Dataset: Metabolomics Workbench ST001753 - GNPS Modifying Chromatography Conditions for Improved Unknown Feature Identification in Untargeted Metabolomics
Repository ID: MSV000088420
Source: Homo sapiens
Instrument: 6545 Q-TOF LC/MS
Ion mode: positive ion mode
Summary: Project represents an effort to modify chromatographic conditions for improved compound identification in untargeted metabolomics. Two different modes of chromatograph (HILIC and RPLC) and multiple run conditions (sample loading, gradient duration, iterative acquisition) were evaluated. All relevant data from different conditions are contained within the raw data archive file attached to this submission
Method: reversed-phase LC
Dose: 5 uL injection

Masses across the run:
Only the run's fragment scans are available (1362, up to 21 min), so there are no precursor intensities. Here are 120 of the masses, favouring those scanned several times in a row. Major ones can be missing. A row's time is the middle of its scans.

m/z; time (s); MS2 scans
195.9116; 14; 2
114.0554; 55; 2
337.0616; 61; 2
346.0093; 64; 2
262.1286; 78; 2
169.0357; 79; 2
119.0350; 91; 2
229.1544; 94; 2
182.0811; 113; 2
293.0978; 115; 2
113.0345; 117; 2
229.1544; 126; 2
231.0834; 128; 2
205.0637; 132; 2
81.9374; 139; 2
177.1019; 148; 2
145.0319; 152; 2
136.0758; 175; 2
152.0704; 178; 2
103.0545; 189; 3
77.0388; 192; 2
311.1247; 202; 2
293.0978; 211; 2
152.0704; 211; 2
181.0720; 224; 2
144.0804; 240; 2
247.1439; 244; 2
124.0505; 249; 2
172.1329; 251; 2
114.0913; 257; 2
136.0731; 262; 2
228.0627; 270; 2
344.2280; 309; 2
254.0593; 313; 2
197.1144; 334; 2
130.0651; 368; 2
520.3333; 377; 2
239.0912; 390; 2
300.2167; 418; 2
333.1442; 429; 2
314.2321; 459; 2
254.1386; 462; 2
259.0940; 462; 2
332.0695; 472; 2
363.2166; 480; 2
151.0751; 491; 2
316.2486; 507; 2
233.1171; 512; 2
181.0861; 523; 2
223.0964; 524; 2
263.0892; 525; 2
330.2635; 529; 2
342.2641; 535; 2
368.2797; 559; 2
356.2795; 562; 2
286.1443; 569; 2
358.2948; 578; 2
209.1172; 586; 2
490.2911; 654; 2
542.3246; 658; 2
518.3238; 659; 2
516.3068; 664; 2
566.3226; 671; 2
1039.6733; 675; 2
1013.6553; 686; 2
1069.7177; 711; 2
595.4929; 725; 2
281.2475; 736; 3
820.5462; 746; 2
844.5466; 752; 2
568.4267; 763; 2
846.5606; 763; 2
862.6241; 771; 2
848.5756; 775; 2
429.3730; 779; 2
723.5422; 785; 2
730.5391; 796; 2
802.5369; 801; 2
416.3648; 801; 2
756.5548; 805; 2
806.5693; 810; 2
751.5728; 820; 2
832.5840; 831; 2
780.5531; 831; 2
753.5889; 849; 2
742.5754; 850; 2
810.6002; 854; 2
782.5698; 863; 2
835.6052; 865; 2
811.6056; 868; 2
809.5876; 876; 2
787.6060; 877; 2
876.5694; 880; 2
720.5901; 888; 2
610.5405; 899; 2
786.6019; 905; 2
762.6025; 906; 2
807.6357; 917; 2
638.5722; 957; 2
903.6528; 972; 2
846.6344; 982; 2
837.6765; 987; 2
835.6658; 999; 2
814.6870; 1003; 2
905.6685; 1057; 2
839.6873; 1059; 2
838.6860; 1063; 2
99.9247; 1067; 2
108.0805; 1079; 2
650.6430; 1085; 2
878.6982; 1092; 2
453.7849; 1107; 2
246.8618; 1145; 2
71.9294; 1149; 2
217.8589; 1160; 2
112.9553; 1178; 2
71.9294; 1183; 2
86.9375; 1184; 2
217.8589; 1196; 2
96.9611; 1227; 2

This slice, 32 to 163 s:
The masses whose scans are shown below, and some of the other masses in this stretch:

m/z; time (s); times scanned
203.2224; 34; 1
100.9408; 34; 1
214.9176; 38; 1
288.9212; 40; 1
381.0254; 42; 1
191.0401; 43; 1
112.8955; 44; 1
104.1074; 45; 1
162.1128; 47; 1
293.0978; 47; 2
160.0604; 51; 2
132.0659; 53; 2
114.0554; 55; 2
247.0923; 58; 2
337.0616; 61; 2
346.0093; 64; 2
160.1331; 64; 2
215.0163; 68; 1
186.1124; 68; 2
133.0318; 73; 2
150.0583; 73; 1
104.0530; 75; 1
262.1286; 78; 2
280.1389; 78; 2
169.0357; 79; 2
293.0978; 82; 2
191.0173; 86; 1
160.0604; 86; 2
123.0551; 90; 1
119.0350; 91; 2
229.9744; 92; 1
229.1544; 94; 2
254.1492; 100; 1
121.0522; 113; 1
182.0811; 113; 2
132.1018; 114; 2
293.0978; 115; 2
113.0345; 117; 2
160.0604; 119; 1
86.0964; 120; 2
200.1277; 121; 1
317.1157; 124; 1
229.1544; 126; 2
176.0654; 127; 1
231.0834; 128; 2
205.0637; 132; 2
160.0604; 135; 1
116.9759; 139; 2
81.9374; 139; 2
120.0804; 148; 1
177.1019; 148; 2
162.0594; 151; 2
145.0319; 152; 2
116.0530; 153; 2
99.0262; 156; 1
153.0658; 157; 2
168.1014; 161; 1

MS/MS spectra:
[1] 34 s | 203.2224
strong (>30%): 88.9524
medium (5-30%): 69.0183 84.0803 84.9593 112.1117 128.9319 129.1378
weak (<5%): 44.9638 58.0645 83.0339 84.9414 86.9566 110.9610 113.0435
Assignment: Tentative composition C10H27N4+. The call may need more than this one scan. Much of the strong signal is not assigned to this ion.

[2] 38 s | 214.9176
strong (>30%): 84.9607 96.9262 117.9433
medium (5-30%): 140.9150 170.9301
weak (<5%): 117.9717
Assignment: Reads as inorganic or metal-containing ion. (p = 0.80)

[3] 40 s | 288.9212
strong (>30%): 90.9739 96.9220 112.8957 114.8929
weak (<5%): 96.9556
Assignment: Reads as inorganic or metal-containing ion. (p = 0.65)

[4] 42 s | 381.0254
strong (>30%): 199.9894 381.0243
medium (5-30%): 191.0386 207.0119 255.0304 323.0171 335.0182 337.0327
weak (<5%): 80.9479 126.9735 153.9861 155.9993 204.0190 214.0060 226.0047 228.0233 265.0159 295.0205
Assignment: Tentative composition C14H10ClF4N2O4+. (p = 0.64).
Possible structures for C14H9ClF4N2O4 [M+H]+ (probability):
- flufenpyr, Cc1c(C(F)(F)F)cnn(-c2cc(OCC(=O)O)c(Cl)cc2F)c1=O, p=0.22
- none of these, p=0.78
Fragment ions:
- 381.0243 = C14H10ClF4N2O4+ (precursor)
- 323.0171 = C12H9ClF3NO4+•
- 265.0159 = C12H7ClFN2O2+
- 226.0047 = C8H5ClF4N+
- 214.0060 = C9H6ClFNO2+

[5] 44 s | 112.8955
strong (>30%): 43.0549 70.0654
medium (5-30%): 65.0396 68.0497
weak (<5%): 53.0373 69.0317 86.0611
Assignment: Unknown.

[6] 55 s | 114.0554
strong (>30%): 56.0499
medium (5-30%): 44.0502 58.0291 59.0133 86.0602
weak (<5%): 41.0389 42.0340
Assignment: Ion C5H8NO2+, likely [M+H]+ of C5H7NO2; structure open. (p = 0.87).
Possible structures for C5H7NO2 [M+H]+ (probability):
- N-Methylsuccinimide, CN1C(=O)CCC1=O, p=0.18
- 2-ethylidene-1,3-oxazolidin-4-one, CC=C1NC(=O)CO1, p=0.03
- none of these, p=0.79
Fragment ions:
- 86.0602 = C4H8NO+
- 59.0133 = C2H3O2+
- 58.0291 = C2H4NO+
- 56.0499 = C3H6N+
- 44.0502 = C2H6N+
- 41.0389 = C3H5+

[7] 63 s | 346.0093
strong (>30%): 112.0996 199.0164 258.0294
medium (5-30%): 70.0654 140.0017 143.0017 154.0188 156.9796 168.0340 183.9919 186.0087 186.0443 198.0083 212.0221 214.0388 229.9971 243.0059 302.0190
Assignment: Precursor loses CO2 to 302.0190. By mass alone: 70.0654 C4H8N+. Possible markers: 70.0654 (proline immonium).

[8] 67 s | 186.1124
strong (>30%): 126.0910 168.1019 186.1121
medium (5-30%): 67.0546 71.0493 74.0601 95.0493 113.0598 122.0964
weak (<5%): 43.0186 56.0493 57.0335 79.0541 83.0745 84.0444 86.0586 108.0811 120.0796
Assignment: Ion C9H16NO3+, likely [M+H]+ of C9H15NO3; structure open. (p = 0.93).
Fragment ions:
- 186.1121 = C9H16NO3+ (precursor)
- 168.1019 = C9H14NO2+
- 126.0910 = C7H12NO+
- 122.0964 = C8H12N+
- 113.0598 = C6H9O2+
- 95.0493 = C6H7O+
- 74.0601 = C3H8NO+
- 71.0493 = C4H7O+
- 67.0546 = C5H7+
- 56.0493 = C3H6N+

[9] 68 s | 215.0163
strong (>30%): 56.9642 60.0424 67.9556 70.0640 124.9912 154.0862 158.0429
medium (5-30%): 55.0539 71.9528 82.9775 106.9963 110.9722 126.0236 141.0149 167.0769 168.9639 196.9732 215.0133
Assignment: Precursor loses C2H2O3 to 141.0149.

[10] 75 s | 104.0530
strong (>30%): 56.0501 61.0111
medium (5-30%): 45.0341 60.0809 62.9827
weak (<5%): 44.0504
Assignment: Composition C4H10NS+; not identified further. May be an in-source fragment. (p = 1.00).
Fragment ions:
- 61.0111 = C2H5S+
- 60.0809 = C3H10N+
- 56.0501 = C3H6N+

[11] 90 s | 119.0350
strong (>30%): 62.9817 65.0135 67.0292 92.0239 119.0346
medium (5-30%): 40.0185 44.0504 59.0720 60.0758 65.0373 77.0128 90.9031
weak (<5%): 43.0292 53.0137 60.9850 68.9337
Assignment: Ion C5H3N4+, likely [M+H]+ of C5H2N4; structure open. (p = 0.97).
Possible structures for C5H2N4 [M+H]+ (probability):
- 2,2-dicyanoethenylcyanamide, N#CNC=C(C#N)C#N, p=0.31
- N#CC(=N)C(=C=N)C#N (in silico), p=0.04
- 1H-imidazole-4,5-dicarbonitrile, N#Cc1nc[nH]c1C#N, p=0.03
- none of these, p=0.62
Fragment ions:
- 119.0346 = C5H3N4+ (precursor)
- 92.0239 = C4H2N3+
- 77.0128 = C4HN2+
- 65.0135 = C3HN2+
- 53.0137 = C2HN2+

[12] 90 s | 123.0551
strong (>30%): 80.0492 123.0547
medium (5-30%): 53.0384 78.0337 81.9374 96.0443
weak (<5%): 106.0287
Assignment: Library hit: Nicotinamide; C6H6N2O; [M+H]+; N=C(O)c1cccnc1. Class: Organoheterocyclic compounds / Pyridines and derivatives.
Fragment ions:
- 123.0547 = C6H7N2O+ (precursor)
- 106.0287 = C6H4NO+
- 96.0443 = C5H6NO+
- 80.0492 = C5H6N+
- 78.0337 = C5H4N+
- 53.0384 = C4H5+

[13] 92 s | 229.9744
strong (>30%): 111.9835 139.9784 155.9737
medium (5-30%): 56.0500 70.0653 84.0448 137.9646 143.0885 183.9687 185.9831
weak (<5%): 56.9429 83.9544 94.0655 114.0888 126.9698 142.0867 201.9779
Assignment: Reads as inorganic or metal-containing ion. (p = 0.65)

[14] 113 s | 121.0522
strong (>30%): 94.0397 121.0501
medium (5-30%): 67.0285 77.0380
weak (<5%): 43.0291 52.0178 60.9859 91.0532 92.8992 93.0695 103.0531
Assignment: By mass alone: 94.0397 C4H4N3+, 77.0380 C6H5+, 67.0285 C3H3N2+, 52.0178 C3H2N+.

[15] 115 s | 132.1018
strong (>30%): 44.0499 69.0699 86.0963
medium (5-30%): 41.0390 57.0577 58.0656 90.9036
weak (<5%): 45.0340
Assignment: C6H13NO2, [M+H]+: Isoleucine or an isomer (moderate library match). CCC(C)C(N)C(=O)O The spectrum does not separate it from Norleucine (CCCCC(N)C(=O)O). Belongs to Carboxylic acids and derivatives.
Fragment ions:
- 86.0963 = C5H12N+
- 69.0699 = C5H9+
- 58.0656 = C3H8N+
- 45.0340 = C2H5O+
- 44.0499 = C2H6N+
- 41.0390 = C3H5+

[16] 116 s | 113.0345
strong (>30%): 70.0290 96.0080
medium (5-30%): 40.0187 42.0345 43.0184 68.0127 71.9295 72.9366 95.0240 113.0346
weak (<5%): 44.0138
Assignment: [M+H]+, C4H4N2O2, Oc1ccnc(O)n1, Uracil [level 2]. Class: Organoheterocyclic compounds / Diazines.
Fragment ions:
- 113.0346 = C4H5N2O2+ (precursor)
- 96.0080 = C4H2NO2+
- 95.0240 = C4H3N2O+
- 70.0290 = C3H4NO+
- 68.0127 = C3H2NO+
- 43.0184 = C2H3O+
- 42.0345 = C2H4N+
- 40.0187 = C2H2N+

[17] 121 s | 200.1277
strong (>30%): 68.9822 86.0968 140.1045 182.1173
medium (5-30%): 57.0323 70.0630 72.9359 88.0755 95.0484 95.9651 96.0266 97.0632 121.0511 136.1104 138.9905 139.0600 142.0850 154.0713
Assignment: Composition C10H18NO3+; not identified further.

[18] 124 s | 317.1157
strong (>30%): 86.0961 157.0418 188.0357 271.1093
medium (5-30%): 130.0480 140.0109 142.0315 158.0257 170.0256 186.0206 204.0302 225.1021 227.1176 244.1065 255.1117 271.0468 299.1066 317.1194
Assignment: Precursor loses CH2O2 to 271.1093. By mass alone: 86.0961 C5H12N+. Possible markers: 86.0961 (leucine or isoleucine immonium).

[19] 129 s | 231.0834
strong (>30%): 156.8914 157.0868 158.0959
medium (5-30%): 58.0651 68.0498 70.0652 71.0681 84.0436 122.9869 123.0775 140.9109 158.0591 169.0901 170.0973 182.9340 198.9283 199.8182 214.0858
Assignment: By mass alone: 158.0959 C11H12N+, 84.0436 C4H6NO+, 70.0652 C4H8N+, 58.0651 C3H8N+. Possible markers: 84.0436 (glutamate or glutamine fragment).

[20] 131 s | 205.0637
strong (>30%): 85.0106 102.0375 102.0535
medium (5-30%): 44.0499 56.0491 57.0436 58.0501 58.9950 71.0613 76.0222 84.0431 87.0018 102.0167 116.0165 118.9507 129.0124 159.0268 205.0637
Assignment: Ion C7H13N2O3S+, likely [M+H]+ of C7H12N2O3S; structure open. (p = 0.73). Likely class: Carboxylic acids and derivatives.
Possible structures for C7H12N2O3S [M+H]+ (probability):
- 2-[(2-methyl-1,3-thiazolidine-4-carbonyl)amino]acetic acid, CC1NC(C(=O)NCC(=O)O)CS1, p=0.23
- C=CSCC(N)C(=O)NCC(=O)O (in silico), p=0.04
- none of these, p=0.73
Fragment ions:
- 205.0637 = C7H13N2O3S+ (precursor)
- 129.0124 = C4H5N2OS+
- 116.0165 = C4H6NOS+
- 102.0375 = C4H8NS+
- 87.0018 = C2H3N2S+
- 85.0106 = C4H5S+
- 76.0222 = C2H6NS+
- 58.9950 = C2H3S+
- 56.0491 = C3H6N+
- 44.0499 = C2H6N+

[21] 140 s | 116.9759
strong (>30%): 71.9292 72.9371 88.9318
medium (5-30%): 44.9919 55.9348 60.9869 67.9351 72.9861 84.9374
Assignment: Reads as inorganic or metal-containing ion. (p = 0.80)

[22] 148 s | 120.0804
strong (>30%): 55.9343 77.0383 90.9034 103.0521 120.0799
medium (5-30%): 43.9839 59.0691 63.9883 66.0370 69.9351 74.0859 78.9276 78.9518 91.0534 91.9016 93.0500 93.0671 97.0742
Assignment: By mass alone: 91.0534 C7H7+, 77.0383 C6H5+. Possible markers: 91.0534 (benzyl or tropylium).

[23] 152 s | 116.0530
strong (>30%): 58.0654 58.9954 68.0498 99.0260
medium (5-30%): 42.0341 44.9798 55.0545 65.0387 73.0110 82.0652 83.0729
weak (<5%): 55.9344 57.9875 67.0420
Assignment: Ion C5H10NS+, likely [M+H]+ of C5H9NS; structure open. (p = 0.81).
Fragment ions:
- 99.0260 = C5H7S+
- 82.0652 = C5H8N+
- 73.0110 = C3H5S+
- 68.0498 = C4H6N+
- 65.0387 = C5H5+
- 58.9954 = C2H3S+
- 58.0654 = C3H8N+
- 55.0545 = C4H7+
- 44.9798 = CHS+
- 42.0341 = C2H4N+

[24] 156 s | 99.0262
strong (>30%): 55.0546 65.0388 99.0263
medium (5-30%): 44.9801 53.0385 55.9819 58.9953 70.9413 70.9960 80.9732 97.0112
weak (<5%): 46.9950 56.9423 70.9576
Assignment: Appears at about the same time as scan 23, and together they fit one molecule, C5H9NS, as [M+H]+ there and [M+H-NH3]+ here. The ion is then C5H7S+.
Fragment ions:
- 99.0263 = C5H7S+ (precursor)
- 65.0388 = C5H5+
- 58.9953 = C2H3S+
- 55.0546 = C4H7+
- 53.0385 = C4H5+
- 46.9950 = CH3S+
- 44.9801 = CHS+

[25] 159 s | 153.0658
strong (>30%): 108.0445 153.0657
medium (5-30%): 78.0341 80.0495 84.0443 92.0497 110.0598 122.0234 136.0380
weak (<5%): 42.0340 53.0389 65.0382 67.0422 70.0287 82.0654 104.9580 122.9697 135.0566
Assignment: Putatively N1-Methyl-2-pyridone-5-carboxamide (C7H8N2O2, [M+H]+): Cn1cc(C(=N)O)ccc1=O. (Organoheterocyclic compounds / Pyridines and derivatives).
Fragment ions:
- 153.0657 = C7H9N2O2+ (precursor)
- 122.0234 = C6H4NO2+
- 110.0598 = C6H8NO+
- 108.0445 = C6H6NO+
- 92.0497 = C6H6N+
- 84.0443 = C4H6NO+
- 82.0654 = C5H8N+
- 80.0495 = C5H6N+
- 78.0341 = C5H4N+
- 70.0287 = C3H4NO+
- 65.0382 = C5H5+
- 53.0389 = C4H5+
- 42.0340 = C2H4N+

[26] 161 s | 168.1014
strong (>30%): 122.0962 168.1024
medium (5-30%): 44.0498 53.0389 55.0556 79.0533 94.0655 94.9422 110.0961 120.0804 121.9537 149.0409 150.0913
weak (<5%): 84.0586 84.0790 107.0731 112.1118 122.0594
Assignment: Ion C9H14NO2+, likely [M+H]+ of C9H13NO2; structure open. (p = 0.86).
Fragment ions:
- 168.1024 = C9H14NO2+ (precursor)
- 150.0913 = C9H12NO+
- 122.0962 = C8H12N+
- 122.0594 = C7H8NO+
- 120.0804 = C8H10N+
- 110.0961 = C7H12N+
- 94.0655 = C6H8N+
- 79.0533 = C6H7+
- 53.0389 = C4H5+
- 44.0498 = C2H6N+

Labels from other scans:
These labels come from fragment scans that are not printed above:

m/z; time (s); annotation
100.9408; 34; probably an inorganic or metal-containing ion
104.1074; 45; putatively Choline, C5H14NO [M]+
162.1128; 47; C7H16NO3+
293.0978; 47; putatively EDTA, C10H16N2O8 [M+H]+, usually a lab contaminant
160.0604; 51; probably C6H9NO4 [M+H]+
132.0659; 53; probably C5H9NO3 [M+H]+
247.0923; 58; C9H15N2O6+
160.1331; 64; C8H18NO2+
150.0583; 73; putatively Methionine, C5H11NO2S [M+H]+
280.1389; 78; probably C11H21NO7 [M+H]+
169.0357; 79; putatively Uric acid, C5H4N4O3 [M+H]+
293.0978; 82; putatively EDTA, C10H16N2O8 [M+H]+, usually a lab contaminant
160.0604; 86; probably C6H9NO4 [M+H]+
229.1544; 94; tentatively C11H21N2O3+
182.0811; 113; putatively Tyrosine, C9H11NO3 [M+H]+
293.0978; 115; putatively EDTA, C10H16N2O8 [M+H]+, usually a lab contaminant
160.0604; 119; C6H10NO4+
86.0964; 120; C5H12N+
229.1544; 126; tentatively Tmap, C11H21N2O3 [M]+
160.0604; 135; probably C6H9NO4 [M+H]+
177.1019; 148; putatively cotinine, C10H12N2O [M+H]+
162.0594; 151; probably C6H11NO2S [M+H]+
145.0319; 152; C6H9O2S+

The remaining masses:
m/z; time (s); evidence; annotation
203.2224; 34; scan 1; tentatively C10H27N4+ (the spectrum may be mixed)
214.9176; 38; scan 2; probably an inorganic or metal-containing ion
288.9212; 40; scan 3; probably an inorganic or metal-containing ion
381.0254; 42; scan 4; tentatively C14H10ClF4N2O4+
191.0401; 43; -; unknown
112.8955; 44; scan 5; unknown
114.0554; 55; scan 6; probably C5H7NO2 [M+H]+
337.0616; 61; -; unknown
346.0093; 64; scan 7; unknown
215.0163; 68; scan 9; unknown
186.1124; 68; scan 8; probably C9H15NO3 [M+H]+
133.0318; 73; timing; probably [M+H-NH3]+ of the molecule that gives 150.0583 (putatively Methionine)
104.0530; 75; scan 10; C4H10NS+
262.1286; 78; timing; probably [M+H-H2O]+ of the molecule that gives 280.1389 (C11H21NO7)
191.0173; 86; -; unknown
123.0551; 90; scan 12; putatively Nicotinamide, C6H6N2O [M+H]+
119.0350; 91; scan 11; probably C5H2N4 [M+H]+
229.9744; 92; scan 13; probably an inorganic or metal-containing ion
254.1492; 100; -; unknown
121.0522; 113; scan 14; unknown
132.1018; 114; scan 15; tentatively Isoleucine or an isomer, C6H13NO2 [M+H]+
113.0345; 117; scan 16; putatively Uracil, C4H4N2O2 [M+H]+
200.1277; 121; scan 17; probably C10H18NO3+
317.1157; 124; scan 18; unknown
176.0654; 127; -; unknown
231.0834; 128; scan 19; unknown
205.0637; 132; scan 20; probably C7H12N2O3S [M+H]+
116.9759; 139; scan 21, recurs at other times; probably an inorganic or metal-containing ion (perhaps background, or a peak's tail)
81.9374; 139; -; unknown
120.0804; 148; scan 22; unknown
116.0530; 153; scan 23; probably C5H9NS [M+H]+
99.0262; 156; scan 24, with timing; probably [M+H-NH3]+ of the molecule that gives 116.0530 (C5H9NS)
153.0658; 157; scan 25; putatively N1-Methyl-2-pyridone-5-carboxamide, C7H8N2O2 [M+H]+
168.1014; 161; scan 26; probably C9H13NO2 [M+H]+

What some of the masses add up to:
- At 73 s, 2 masses probably come from one molecule, putatively Methionine (C5H11NO2S): 150.0583 [M+H]+ and 133.0318 [M+H-NH3]+.
- At 78 s, 2 masses probably come from one molecule, C11H21NO7: 280.1389 [M+H]+ and 262.1286 [M+H-H2O]+.
- At 153 s, 2 masses probably come from one molecule, C5H9NS: 116.0530 [M+H]+ and 99.0262 [M+H-NH3]+.